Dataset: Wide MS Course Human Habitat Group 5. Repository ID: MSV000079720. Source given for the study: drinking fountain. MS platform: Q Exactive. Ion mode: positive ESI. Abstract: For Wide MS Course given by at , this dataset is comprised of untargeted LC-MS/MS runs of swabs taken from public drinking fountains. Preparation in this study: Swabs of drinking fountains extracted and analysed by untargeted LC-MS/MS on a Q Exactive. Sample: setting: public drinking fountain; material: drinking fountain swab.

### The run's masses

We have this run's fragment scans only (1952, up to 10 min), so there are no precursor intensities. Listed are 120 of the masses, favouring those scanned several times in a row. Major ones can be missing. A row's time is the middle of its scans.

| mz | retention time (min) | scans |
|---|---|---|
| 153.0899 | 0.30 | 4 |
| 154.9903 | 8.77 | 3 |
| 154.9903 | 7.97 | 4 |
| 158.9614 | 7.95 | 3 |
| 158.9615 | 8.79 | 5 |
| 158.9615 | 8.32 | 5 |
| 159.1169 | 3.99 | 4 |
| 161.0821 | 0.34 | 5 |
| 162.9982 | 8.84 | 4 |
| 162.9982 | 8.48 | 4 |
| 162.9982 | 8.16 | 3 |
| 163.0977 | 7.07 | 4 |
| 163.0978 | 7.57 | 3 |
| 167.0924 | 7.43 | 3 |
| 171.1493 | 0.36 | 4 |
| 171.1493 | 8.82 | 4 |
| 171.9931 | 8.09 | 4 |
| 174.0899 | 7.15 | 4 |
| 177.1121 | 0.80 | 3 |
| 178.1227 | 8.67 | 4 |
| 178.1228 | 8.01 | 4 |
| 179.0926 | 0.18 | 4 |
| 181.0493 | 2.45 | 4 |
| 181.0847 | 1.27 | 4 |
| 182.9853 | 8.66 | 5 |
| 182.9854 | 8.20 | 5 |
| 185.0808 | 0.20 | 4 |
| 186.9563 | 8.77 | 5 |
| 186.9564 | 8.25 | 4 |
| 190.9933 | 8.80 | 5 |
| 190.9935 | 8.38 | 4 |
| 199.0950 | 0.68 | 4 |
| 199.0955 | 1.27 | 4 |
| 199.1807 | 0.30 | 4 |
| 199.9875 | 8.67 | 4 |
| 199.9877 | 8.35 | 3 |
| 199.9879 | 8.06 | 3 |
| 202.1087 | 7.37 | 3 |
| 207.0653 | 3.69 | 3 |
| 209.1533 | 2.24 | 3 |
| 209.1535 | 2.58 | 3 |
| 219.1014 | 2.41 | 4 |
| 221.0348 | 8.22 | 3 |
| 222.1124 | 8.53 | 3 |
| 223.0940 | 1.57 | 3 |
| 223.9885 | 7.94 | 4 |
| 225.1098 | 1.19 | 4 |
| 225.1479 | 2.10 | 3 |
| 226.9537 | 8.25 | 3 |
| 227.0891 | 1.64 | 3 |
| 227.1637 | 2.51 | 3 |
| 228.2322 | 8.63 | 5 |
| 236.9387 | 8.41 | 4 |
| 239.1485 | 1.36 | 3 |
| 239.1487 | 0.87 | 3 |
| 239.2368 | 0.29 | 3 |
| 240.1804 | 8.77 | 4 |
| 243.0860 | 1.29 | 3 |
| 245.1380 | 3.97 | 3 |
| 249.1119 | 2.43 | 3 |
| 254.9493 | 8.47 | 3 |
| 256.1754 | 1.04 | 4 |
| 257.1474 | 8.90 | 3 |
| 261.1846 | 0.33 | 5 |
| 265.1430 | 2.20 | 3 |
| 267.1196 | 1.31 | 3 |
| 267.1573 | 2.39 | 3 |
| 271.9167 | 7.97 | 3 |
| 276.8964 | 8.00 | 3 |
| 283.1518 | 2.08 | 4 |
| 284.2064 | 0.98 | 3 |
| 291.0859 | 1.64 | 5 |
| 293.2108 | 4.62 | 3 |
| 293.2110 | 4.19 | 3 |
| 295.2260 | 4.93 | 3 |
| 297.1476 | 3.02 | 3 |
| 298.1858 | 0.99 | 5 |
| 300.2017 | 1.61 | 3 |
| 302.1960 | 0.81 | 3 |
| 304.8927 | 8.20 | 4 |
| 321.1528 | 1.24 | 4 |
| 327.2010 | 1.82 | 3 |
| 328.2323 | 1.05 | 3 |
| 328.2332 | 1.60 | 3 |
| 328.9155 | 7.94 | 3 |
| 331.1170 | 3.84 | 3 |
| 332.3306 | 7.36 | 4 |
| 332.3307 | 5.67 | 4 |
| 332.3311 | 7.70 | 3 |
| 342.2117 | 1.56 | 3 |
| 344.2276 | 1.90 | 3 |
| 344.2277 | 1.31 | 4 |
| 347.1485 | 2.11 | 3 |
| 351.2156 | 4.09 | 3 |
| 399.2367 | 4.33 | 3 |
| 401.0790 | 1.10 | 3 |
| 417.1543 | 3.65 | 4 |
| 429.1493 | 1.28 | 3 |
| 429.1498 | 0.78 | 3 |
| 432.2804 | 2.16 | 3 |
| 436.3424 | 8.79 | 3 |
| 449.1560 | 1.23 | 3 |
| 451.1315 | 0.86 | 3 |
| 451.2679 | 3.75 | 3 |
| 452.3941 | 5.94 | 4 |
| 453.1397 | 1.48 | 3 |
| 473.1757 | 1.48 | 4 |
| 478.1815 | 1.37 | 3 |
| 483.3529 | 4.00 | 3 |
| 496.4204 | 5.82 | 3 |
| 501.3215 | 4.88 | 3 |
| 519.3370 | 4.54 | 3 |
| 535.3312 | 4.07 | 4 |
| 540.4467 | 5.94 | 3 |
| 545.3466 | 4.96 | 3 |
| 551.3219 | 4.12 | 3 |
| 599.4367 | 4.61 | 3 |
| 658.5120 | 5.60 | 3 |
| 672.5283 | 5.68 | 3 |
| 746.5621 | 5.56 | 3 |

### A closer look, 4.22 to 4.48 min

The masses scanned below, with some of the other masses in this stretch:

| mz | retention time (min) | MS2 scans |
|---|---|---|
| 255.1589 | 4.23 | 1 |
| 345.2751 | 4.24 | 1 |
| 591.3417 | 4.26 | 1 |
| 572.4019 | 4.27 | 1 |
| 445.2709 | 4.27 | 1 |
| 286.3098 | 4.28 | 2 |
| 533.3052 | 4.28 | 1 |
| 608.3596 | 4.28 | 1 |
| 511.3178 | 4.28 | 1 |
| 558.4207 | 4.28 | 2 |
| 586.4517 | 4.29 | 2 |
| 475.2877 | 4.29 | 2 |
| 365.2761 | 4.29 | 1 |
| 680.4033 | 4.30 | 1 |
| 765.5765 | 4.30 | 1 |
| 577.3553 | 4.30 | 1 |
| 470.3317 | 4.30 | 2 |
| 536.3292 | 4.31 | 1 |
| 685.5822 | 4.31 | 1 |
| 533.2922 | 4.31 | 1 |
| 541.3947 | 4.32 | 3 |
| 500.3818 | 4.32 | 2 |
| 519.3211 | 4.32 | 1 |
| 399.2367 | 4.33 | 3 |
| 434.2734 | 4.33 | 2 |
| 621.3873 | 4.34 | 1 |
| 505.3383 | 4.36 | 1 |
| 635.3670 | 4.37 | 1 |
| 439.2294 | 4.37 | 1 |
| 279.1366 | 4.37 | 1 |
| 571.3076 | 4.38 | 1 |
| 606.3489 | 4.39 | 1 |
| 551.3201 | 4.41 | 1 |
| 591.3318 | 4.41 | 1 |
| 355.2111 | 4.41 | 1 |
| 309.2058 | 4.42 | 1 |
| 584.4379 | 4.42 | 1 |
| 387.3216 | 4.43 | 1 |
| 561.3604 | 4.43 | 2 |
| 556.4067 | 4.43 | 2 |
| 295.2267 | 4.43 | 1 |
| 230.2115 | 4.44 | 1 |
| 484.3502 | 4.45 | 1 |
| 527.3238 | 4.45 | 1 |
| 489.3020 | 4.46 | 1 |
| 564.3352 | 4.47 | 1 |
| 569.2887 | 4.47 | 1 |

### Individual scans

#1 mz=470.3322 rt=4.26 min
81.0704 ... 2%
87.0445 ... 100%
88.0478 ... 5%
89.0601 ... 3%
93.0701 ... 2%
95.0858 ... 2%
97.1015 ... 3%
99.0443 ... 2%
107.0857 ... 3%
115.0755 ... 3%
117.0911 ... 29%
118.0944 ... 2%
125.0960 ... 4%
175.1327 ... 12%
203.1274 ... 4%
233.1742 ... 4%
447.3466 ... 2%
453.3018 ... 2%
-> C22H48NO9+; most likely C22H44O9 as [M+NH4]+. No structure assigned. Estimated probability 0.93.
Peaks:
  87.0445 = C4H7O2+
  117.0911 = C6H13O2+
  125.0960 = C8H13O+
  175.1327 = C9H19O3+
  203.1274 = C10H19O4+

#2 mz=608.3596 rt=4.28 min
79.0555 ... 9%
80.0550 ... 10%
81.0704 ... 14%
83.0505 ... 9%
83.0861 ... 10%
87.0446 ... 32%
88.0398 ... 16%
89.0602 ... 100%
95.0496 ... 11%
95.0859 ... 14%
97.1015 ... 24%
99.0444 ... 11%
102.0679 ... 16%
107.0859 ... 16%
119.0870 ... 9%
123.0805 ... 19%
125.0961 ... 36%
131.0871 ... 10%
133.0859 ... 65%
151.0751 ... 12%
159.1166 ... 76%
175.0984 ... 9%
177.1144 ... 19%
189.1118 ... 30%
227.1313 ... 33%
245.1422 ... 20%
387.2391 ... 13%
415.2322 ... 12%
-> Fragments with one fitting formula: 159.1166 C12H15+, 125.0961 C8H13O+, 123.0805 C8H11O+, 107.0859 C8H11+, 99.0444 C5H7O2+, 97.1015 C7H13+, 95.0859 C7H11+, 95.0496 C6H7O+, 89.0602 C4H9O2+, 88.0398 C3H6NO2+, 87.0446 C4H7O2+, 83.0861 C6H11+, 81.0704 C6H9+. Often a marker: 89.0602 (polyethylene glycol unit); isomers are possible. No formula scored well. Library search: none.

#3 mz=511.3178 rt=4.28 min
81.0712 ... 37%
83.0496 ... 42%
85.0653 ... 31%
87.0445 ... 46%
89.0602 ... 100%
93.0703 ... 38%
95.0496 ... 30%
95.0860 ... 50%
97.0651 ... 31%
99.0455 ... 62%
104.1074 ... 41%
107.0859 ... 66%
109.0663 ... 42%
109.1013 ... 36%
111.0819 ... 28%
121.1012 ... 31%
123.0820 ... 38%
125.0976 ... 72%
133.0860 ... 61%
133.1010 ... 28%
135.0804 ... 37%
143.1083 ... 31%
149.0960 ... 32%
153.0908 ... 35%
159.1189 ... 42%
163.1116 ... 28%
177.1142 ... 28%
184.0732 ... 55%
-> Fragments with one fitting formula: 163.1116 C11H15O+, 149.0960 C10H13O+, 135.0804 C9H11O+, 121.1012 C9H13+, 109.1013 C8H13+, 107.0859 C8H11+, 104.1074 C5H14NO+, 97.0651 C6H9O+, 95.0860 C7H11+, 95.0496 C6H7O+, 93.0703 C7H9+, 89.0602 C4H9O2+, 87.0445 C4H7O2+, 85.0653 C5H9O+, 83.0496 C5H7O+. Often a marker: 104.1074 (choline), 89.0602 (polyethylene glycol unit); isomers are possible. No formula scored well. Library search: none.

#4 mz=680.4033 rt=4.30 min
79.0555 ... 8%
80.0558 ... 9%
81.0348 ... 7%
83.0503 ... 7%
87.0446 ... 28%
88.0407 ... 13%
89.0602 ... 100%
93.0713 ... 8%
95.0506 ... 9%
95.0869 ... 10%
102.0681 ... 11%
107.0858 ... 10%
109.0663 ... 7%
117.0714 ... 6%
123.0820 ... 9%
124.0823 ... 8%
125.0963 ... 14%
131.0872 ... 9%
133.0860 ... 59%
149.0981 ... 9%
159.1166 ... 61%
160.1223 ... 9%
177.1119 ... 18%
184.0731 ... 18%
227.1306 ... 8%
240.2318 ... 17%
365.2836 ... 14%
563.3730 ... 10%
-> Fragments with one fitting formula: 159.1166 C12H15+, 125.0963 C8H13O+, 107.0858 C8H11+, 89.0602 C4H9O2+, 87.0446 C4H7O2+. Often a marker: 89.0602 (polyethylene glycol unit); isomers are possible. No formula scored well. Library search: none.

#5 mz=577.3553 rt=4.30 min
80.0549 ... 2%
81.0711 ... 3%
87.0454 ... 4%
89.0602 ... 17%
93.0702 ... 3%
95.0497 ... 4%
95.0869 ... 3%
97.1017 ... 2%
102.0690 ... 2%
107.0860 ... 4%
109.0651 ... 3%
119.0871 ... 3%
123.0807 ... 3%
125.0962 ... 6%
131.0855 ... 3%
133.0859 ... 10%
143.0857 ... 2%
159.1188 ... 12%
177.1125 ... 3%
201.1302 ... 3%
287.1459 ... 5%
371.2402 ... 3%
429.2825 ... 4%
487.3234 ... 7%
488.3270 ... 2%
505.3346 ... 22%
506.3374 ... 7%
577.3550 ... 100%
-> Ion formula probably C33H53O6S+. A better scan would help confirm this. Estimated probability 0.79.
Peaks:
  93.0702 = C7H9+
  95.0497 = C6H7O+
  97.1017 = C7H13+
  107.0860 = C8H11+
  109.0651 = C7H9O+
  123.0807 = C8H11O+
  125.0962 = C8H13O+
  131.0855 = C10H11+
  143.0857 = C11H11+
  201.1302 = C11H21OS+
  287.1459 = C18H23OS+
  371.2402 = C24H35OS+
  429.2825 = C27H41O2S+
  487.3234 = C30H47O3S+
  505.3346 = C30H49O4S+
  577.3550 = precursor

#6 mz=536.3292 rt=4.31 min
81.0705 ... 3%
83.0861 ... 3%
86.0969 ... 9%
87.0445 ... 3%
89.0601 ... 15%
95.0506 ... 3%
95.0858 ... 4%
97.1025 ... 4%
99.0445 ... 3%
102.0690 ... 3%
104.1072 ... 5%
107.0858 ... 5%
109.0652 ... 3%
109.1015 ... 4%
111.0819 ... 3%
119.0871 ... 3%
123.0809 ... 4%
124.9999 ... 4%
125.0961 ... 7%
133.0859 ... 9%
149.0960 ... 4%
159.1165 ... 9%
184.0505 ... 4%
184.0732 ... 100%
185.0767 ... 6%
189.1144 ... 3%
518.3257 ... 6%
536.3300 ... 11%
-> Fragments with one fitting formula: 159.1165 C12H15+, 125.0961 C8H13O+, 107.0858 C8H11+, 104.1072 C5H14NO+, 89.0601 C4H9O2+, 86.0969 C5H12N+. Often a marker: 89.0601 (polyethylene glycol unit); isomers are possible. No formula scored well. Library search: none.

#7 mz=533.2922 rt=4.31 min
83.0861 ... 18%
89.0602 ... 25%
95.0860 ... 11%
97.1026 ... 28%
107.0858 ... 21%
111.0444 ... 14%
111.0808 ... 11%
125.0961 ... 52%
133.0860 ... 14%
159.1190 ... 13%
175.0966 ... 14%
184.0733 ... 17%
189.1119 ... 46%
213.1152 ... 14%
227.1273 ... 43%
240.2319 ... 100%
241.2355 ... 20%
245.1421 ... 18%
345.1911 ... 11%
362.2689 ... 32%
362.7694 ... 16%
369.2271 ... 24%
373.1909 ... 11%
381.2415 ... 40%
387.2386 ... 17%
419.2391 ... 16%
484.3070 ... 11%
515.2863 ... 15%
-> Ion formula probably C24H46NaO11+. The call may need more than this one scan. Estimated probability 0.74.
Peaks:
  83.0861 = C6H11+
  89.0602 = C4H9O2+
  95.0860 = C7H11+
  107.0858 = C8H11+
  111.0444 = C6H7O2+
  111.0808 = C7H11O+
  125.0961 = C8H13O+
  175.0966 = C8H15O4+
  189.1119 = C9H17O4+
  227.1273 = C12H19O4+
  345.1911 = C17H29O7+
  387.2386 = C20H35O7+
Possible structures for C24H46O11 [M+Na]+ (probability):
  0.16 CCCCCCCC(=O)OCCOCCOCCOCCOCCOCCOCCOCC(=O)O
  0.09 CCCCC(CC)C(=O)OCCOCCOCCOCCOCCOCCOCCOCC(=O)O
  0.75 not listed

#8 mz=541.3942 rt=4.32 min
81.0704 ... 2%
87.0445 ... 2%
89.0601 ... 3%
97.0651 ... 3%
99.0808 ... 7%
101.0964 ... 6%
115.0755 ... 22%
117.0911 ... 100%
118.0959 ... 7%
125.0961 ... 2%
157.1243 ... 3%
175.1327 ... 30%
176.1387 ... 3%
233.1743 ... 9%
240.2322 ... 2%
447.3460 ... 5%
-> [M+H]+ of C27H56O10; best candidate, uncertain: PPG (9), CC(O)COC(C)COC(C)COC(C)COC(C)COC(C)COC(C)COC(C)COC(C)CO. Estimated probability 0.67.
Peaks:
  99.0808 = C6H11O+
  101.0964 = C6H13O+
  115.0755 = C6H11O2+
  117.0911 = C6H13O2+
  175.1327 = C9H19O3+
  233.1743 = C12H25O4+
Possible structures for C27H56O10 [M+H]+ (probability):
  0.67 PPG (9), CC(O)COC(C)COC(C)COC(C)COC(C)COC(C)COC(C)COC(C)COC(C)CO
  0.33 not listed

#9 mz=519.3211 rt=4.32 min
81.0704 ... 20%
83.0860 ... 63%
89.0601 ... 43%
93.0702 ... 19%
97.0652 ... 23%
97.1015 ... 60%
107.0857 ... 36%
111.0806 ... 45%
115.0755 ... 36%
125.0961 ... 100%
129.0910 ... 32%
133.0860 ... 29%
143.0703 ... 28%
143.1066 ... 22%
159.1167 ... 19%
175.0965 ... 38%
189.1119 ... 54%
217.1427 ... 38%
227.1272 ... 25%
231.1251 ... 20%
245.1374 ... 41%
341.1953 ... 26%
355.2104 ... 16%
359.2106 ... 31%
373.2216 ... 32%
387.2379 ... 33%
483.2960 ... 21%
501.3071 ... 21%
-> Fragments with one fitting formula: 159.1167 C12H15+, 143.1066 C8H15O2+, 143.0703 C7H11O3+, 129.0910 C7H13O2+, 125.0961 C8H13O+, 115.0755 C6H11O2+, 111.0806 C7H11O+, 107.0857 C8H11+, 97.1015 C7H13+, 97.0652 C6H9O+, 93.0702 C7H9+, 89.0601 C4H9O2+, 83.0860 C6H11+, 81.0704 C6H9+. Often a marker: 89.0601 (polyethylene glycol unit); isomers are possible. Formula candidates: C24H47N4O6S+, score 0.26. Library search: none.

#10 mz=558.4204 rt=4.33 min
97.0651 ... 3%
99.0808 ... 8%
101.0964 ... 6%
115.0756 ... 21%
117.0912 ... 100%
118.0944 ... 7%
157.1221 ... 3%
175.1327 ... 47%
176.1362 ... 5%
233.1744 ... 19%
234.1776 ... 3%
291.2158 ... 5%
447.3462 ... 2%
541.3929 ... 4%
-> Comes out with scan 8, and together they fit one molecule, C27H56O10, as [M+H]+ there and [M+NH4]+ here. [M+NH4]+ of C27H56O10; best candidate, uncertain: PPG (9), CC(O)COC(C)COC(C)COC(C)COC(C)COC(C)COC(C)COC(C)COC(C)CO. Estimated probability 0.67. Class: Organooxygen compounds.
Peaks:
  99.0808 = C6H11O+
  101.0964 = C6H13O+
  115.0756 = C6H11O2+
  117.0912 = C6H13O2+
  175.1327 = C9H19O3+
  233.1744 = C12H25O4+
  291.2158 = C15H31O5+
Possible structures for C27H56O10 [M+NH4]+ (probability):
  0.67 PPG (9), CC(O)COC(C)COC(C)COC(C)COC(C)COC(C)COC(C)COC(C)COC(C)CO
  0.33 not listed

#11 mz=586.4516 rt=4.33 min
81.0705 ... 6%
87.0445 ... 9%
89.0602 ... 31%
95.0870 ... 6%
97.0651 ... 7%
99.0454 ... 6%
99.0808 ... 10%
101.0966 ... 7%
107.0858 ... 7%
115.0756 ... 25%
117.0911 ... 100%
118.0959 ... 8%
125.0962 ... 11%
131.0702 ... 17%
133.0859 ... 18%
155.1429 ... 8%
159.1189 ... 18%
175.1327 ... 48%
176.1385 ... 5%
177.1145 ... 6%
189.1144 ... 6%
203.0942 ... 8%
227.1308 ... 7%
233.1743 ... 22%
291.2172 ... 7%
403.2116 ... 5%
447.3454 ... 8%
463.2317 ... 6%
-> Ion formula probably C29H64NO10+. The call may need more than this one scan. Estimated probability 0.68.
Peaks:
  81.0705 = C6H9+
  87.0445 = C4H7O2+
  89.0602 = C4H9O2+
  97.0651 = C6H9O+
  99.0808 = C6H11O+
  101.0966 = C6H13O+
  107.0858 = C8H11+
  115.0756 = C6H11O2+
  117.0911 = C6H13O2+
  125.0962 = C8H13O+
  131.0702 = C6H11O3+
  155.1429 = C10H19O+
  175.1327 = C9H19O3+
  233.1743 = C12H25O4+
  291.2172 = C15H31O5+

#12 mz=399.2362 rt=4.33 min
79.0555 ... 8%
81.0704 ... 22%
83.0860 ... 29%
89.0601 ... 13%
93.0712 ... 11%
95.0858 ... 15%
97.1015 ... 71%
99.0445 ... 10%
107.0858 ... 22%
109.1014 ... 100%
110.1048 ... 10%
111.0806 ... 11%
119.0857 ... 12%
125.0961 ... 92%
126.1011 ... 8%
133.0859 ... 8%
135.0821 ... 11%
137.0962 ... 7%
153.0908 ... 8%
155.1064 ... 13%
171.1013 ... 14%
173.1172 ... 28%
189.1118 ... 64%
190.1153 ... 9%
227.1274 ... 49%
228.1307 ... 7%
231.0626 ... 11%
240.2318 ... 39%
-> Fragments with one fitting formula: 173.1172 C9H17O3+, 171.1013 C9H15O3+, 155.1064 C9H15O2+, 137.0962 C9H13O+, 125.0961 C8H13O+, 119.0857 C9H11+, 111.0806 C7H11O+, 109.1014 C8H13+, 107.0858 C8H11+, 99.0445 C5H7O2+, 97.1015 C7H13+, 95.0858 C7H11+, 89.0601 C4H9O2+, 83.0860 C6H11+, 81.0704 C6H9+. Formula candidates: C21H35O7+, score 0.28. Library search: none.

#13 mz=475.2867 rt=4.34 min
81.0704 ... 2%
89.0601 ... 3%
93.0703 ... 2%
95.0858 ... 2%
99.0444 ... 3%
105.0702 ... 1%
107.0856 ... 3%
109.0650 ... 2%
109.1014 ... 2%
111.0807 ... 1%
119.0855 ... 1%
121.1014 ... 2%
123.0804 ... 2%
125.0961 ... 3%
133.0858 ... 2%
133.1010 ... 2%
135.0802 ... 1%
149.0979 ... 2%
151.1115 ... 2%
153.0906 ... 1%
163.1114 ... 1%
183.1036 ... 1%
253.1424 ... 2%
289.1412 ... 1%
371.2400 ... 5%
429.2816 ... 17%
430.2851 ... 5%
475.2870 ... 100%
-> Elutes with scan 1, and the two masses fit one molecule, C22H44O9, as [M+NH4]+ there and [M+Na]+ here. Going by this scan only: Neutral losses: CH2O2 to 429.2816. Fragments with one fitting formula: 151.1115 C10H15O+, 135.0802 C9H11O+, 125.0961 C8H13O+, 123.0804 C8H11O+, 121.1014 C9H13+, 119.0855 C9H11+, 111.0807 C7H11O+, 109.1014 C8H13+, 109.0650 C7H9O+, 107.0856 C8H11+, 105.0702 C8H9+, 99.0444 C5H7O2+, 95.0858 C7H11+, 93.0703 C7H9+, 89.0601 C4H9O2+, 81.0704 C6H9+. Often a marker: 89.0601 (polyethylene glycol unit); isomers are possible. Formula candidates: C22H44NaO9+, score 0.25. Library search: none.

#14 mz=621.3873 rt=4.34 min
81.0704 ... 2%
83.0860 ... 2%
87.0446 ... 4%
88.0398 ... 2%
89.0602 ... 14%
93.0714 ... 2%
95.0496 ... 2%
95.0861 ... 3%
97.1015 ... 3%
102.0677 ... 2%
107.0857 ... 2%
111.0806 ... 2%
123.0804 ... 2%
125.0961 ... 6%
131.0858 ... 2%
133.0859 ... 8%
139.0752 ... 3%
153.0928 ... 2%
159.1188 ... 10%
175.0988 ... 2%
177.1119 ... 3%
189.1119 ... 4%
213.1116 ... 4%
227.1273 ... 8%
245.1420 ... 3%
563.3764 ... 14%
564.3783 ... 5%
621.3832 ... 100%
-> Fragments with one fitting formula: 131.0858 C10H11+, 125.0961 C8H13O+, 123.0804 C8H11O+, 111.0806 C7H11O+, 107.0857 C8H11+, 97.1015 C7H13+, 95.0861 C7H11+, 95.0496 C6H7O+, 89.0602 C4H9O2+, 88.0398 C3H6NO2+, 87.0446 C4H7O2+, 83.0860 C6H11+, 81.0704 C6H9+. Often a marker: 89.0602 (polyethylene glycol unit); isomers are possible. No formula scored well. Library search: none.

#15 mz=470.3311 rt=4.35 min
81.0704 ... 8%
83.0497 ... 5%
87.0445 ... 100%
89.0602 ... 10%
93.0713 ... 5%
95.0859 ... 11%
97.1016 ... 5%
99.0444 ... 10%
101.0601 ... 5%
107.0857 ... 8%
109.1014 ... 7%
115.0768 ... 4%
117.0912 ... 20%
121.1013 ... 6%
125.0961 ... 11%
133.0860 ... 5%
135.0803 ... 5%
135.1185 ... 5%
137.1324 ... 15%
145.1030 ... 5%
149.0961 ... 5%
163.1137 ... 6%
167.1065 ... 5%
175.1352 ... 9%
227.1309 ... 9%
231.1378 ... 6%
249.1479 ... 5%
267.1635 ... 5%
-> C22H48NO9+; most likely C22H44O9 as [M+NH4]+. No structure assigned. A better scan would help confirm this. Estimated probability 0.82.
Peaks:
  81.0704 = C6H9+
  83.0497 = C5H7O+
  87.0445 = C4H7O2+
  89.0602 = C4H9O2+
  95.0859 = C7H11+
  97.1016 = C7H13+
  99.0444 = C5H7O2+
  101.0601 = C5H9O2+
  107.0857 = C8H11+
  109.1014 = C8H13+
  117.0912 = C6H13O2+
  121.1013 = C9H13+
  125.0961 = C8H13O+
  135.0803 = C9H11O+
  137.1324 = C10H17+
  149.0961 = C10H13O+
  167.1065 = C10H15O2+
  231.1378 = C15H19O2+
  249.1479 = C15H21O3+

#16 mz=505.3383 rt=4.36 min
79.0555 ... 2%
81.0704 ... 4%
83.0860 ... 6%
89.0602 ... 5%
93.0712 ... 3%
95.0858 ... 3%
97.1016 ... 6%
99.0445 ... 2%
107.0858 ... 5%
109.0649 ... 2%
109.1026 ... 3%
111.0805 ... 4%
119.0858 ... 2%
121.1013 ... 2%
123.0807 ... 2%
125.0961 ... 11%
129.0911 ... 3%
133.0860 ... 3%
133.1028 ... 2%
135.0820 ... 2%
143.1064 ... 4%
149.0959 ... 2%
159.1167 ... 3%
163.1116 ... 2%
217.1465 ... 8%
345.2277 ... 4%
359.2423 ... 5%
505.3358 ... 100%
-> Fragments with one fitting formula: 163.1116 C11H15O+, 159.1167 C12H15+, 149.0959 C10H13O+, 143.1064 C8H15O2+, 129.0911 C7H13O2+, 125.0961 C8H13O+, 123.0807 C8H11O+, 121.1013 C9H13+, 119.0858 C9H11+, 111.0805 C7H11O+, 109.0649 C7H9O+, 107.0858 C8H11+, 99.0445 C5H7O2+, 97.1016 C7H13+, 95.0858 C7H11+, 89.0602 C4H9O2+, 83.0860 C6H11+, 81.0704 C6H9+. Often a marker: 89.0602 (polyethylene glycol unit); isomers are possible. No formula scored well. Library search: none.

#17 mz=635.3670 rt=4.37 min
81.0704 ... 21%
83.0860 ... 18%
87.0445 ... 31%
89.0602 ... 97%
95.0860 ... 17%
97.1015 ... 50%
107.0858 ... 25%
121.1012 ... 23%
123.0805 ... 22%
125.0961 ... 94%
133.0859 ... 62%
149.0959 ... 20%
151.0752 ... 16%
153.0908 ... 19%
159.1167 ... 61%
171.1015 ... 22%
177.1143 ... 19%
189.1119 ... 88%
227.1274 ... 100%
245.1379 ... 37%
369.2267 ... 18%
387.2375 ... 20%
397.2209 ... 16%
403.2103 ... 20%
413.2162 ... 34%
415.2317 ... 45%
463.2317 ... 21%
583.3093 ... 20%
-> Fragments with one fitting formula: 171.1015 C9H15O3+, 159.1167 C12H15+, 149.0959 C10H13O+, 125.0961 C8H13O+, 123.0805 C8H11O+, 121.1012 C9H13+, 107.0858 C8H11+, 97.1015 C7H13+, 95.0860 C7H11+, 89.0602 C4H9O2+, 87.0445 C4H7O2+, 83.0860 C6H11+, 81.0704 C6H9+. Often a marker: 89.0602 (polyethylene glycol unit); isomers are possible. No formula scored well. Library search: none.

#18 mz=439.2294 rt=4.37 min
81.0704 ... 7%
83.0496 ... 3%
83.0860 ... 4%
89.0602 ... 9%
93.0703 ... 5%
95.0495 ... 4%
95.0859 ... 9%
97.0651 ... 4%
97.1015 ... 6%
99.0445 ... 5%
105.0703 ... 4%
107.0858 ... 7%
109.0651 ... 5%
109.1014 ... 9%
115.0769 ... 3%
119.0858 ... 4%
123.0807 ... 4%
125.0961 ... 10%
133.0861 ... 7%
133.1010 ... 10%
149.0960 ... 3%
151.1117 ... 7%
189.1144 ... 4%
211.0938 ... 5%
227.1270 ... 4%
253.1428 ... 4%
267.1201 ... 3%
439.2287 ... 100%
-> Ion formula probably C21H36NaO8+.
Peaks:
  81.0704 = C6H9+
  83.0496 = C5H7O+
  83.0860 = C6H11+
  89.0602 = C4H9O2+
  93.0703 = C7H9+
  95.0495 = C6H7O+
  95.0859 = C7H11+
  97.0651 = C6H9O+
  97.1015 = C7H13+
  99.0445 = C5H7O2+
  105.0703 = C8H9+
  107.0858 = C8H11+
  109.0651 = C7H9O+
  109.1014 = C8H13+
  119.0858 = C9H11+
  123.0807 = C8H11O+
  125.0961 = C8H13O+
  149.0960 = C10H13O+
  151.1117 = C10H15O+
  211.0938 = C9H16NaO4+
  227.1270 = C12H19O4+
  253.1428 = C14H21O4+
  267.1201 = C12H20NaO5+
  439.2287 = precursor

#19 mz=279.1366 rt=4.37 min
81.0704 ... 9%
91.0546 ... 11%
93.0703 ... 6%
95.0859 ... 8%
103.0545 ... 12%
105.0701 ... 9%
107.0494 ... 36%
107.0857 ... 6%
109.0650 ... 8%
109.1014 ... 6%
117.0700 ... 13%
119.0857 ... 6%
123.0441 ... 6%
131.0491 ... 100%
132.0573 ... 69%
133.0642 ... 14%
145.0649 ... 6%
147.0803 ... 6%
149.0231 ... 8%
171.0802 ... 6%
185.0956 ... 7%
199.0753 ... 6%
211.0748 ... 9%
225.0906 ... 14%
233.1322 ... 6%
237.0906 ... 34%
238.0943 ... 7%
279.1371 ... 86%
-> Ion formula probably C19H19O2+. Estimated probability 0.68.
Peaks:
  81.0704 = C6H9+
  91.0546 = C7H7+
  93.0703 = C7H9+
  95.0859 = C7H11+
  103.0545 = C8H7+
  105.0701 = C8H9+
  107.0494 = C7H7O+
  107.0857 = C8H11+
  109.0650 = C7H9O+
  109.1014 = C8H13+
  117.0700 = C9H9+
  119.0857 = C9H11+
  123.0441 = C7H7O2+
  131.0491 = C9H7O+
  132.0573 = C9H8O+•
  133.0642 = C9H9O+
  145.0649 = C10H9O+
  147.0803 = C10H11O+
  171.0802 = C12H11O+
  185.0956 = C13H13O+
  199.0753 = C13H11O2+
  211.0748 = C14H11O2+
  225.0906 = C15H13O2+
  233.1322 = C18H17+
  237.0906 = C16H13O2+
  279.1371 = precursor

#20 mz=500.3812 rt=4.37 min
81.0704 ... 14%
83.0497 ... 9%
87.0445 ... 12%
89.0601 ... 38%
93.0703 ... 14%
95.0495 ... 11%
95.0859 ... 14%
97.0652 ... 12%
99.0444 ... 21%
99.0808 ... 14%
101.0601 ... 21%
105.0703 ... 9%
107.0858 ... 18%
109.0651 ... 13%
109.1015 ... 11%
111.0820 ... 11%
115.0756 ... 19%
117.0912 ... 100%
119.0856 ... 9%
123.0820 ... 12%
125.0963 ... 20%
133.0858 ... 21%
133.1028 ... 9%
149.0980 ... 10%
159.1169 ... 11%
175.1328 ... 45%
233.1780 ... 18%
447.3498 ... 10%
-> C24H54NO9+; most likely C24H50O9 as [M+NH4]+. No structure assigned. Estimated probability 0.81.
Peaks:
  81.0704 = C6H9+
  83.0497 = C5H7O+
  87.0445 = C4H7O2+
  89.0601 = C4H9O2+
  93.0703 = C7H9+
  95.0495 = C6H7O+
  95.0859 = C7H11+
  97.0652 = C6H9O+
  99.0444 = C5H7O2+
  99.0808 = C6H11O+
  101.0601 = C5H9O2+
  105.0703 = C8H9+
  107.0858 = C8H11+
  109.0651 = C7H9O+
  109.1015 = C8H13+
  115.0756 = C6H11O2+
  117.0912 = C6H13O2+
  119.0856 = C9H11+
  125.0963 = C8H13O+
  159.1169 = C12H15+
  175.1328 = C9H19O3+
  233.1780 = C15H23NO+•
Possible structures for C24H50O9 [M+NH4]+ (probability):
  0.10 PPG (8), CC(O)COC(C)COC(C)COC(C)COC(C)COC(C)COC(C)COC(C)CO
  0.90 not listed

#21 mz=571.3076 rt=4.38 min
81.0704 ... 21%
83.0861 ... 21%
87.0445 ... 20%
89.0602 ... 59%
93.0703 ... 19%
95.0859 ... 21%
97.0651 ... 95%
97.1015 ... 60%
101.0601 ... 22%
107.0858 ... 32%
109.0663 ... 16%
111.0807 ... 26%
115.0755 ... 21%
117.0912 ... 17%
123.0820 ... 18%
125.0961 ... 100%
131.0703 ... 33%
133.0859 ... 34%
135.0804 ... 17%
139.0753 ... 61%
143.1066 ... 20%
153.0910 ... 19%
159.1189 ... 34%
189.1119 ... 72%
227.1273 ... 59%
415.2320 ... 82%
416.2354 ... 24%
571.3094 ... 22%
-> C29H47O11+; most likely C29H46O11 as [M+H]+. No structure assigned. Estimated probability 0.75.
Peaks:
  81.0704 = C6H9+
  83.0861 = C6H11+
  87.0445 = C4H7O2+
  89.0602 = C4H9O2+
  93.0703 = C7H9+
  95.0859 = C7H11+
  97.0651 = C6H9O+
  97.1015 = C7H13+
  101.0601 = C5H9O2+
  107.0858 = C8H11+
  111.0807 = C7H11O+
  115.0755 = C6H11O2+
  117.0912 = C6H13O2+
  125.0961 = C8H13O+
  131.0703 = C6H11O3+
  135.0804 = C9H11O+
  139.0753 = C8H11O2+
  143.1066 = C8H15O2+
  153.0910 = C9H13O2+
  189.1119 = C9H17O4+
  227.1273 = C12H19O4+
  415.2320 = C21H35O8+
  571.3094 = precursor

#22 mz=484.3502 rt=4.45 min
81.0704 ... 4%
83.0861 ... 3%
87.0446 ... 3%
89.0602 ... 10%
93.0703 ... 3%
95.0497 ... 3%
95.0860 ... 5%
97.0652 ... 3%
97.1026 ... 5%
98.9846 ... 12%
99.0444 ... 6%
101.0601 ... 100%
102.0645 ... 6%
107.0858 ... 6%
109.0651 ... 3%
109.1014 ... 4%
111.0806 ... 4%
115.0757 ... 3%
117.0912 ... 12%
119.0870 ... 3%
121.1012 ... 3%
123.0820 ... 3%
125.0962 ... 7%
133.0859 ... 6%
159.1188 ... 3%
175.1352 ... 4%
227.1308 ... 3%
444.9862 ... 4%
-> Fragments with one fitting formula: 125.0962 C8H13O+, 117.0912 C6H13O2+, 107.0858 C8H11+, 101.0601 C5H9O2+, 99.0444 C5H7O2+, 89.0602 C4H9O2+. No formula scored well. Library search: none.

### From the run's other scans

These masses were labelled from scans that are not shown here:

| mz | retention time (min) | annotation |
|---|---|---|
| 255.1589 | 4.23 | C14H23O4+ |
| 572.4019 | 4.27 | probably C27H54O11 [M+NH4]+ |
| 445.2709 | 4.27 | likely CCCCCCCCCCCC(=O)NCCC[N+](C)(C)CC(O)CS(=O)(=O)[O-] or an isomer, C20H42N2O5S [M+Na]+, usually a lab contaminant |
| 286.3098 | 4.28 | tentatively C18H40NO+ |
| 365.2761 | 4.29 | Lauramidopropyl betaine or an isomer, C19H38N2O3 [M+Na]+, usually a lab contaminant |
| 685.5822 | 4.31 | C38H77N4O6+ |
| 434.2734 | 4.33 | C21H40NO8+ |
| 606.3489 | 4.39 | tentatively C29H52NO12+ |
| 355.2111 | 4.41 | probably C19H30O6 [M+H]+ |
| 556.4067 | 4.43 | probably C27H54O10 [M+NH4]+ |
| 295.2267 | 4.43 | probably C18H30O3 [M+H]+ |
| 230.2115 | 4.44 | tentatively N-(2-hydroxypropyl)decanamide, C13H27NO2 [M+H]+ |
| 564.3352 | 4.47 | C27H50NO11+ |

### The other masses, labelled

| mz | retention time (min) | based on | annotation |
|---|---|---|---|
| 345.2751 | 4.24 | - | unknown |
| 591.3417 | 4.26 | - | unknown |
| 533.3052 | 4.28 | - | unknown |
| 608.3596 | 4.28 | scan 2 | unknown |
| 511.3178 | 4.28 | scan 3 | unknown |
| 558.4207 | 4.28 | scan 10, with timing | probably [M+NH4]+ of the molecule that gives 541.3947 (tentatively PPG (9)), usually a lab contaminant |
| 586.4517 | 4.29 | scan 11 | tentatively C29H64NO10+ |
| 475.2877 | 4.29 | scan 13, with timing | probably [M+Na]+ of the molecule that gives 470.3317 (C22H44O9) |
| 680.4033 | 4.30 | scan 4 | unknown |
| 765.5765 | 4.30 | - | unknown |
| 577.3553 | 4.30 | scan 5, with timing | tentatively C33H53O6S+, though it may just be [M+Na]+ of the molecule that gives 572.4019 (C27H54O11) |
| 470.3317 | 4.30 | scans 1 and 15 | probably C22H44O9 [M+NH4]+ |
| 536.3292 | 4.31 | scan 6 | unknown |
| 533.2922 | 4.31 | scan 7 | tentatively C24H46NaO11+ |
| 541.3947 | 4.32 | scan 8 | tentatively PPG (9), C27H56O10 [M+H]+, usually a lab contaminant |
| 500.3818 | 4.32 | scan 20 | probably C24H50O9 [M+NH4]+ |
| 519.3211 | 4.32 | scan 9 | unknown |
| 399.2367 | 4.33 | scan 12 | unknown |
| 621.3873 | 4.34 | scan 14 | unknown |
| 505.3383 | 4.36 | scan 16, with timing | probably [M+Na]+ of the molecule that gives 500.3818 (C24H50O9) |
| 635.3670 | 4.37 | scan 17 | unknown |
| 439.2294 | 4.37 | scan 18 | tentatively C21H36NaO8+ |
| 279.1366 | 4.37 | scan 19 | tentatively C19H19O2+ |
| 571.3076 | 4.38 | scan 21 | probably C29H46O11 [M+H]+ |
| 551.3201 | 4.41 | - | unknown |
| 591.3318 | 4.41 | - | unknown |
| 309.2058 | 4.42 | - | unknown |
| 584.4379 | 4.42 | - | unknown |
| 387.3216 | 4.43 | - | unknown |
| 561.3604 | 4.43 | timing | probably [M+Na]+ of the molecule that gives 556.4067 (C27H54O10) |
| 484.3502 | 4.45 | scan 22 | unknown |
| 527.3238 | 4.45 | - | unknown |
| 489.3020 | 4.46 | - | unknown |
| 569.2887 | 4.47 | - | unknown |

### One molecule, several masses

- At 4.30 min, 2 masses probably come from one molecule, C22H44O9: 470.3317 [M+NH4]+ and 475.2877 [M+Na]+.
- At 4.32 min, 2 masses probably come from one molecule, tentatively PPG (9) (C27H56O10), usually a lab contaminant: 541.3947 [M+H]+ and 558.4207 [M+NH4]+.
- At 4.32 min, 2 masses probably come from one molecule, C24H50O9: 500.3818 [M+NH4]+ and 505.3383 [M+Na]+.
- At 4.43 min, 2 masses probably come from one molecule, C27H54O10: 556.4067 [M+NH4]+ and 561.3604 [M+Na]+.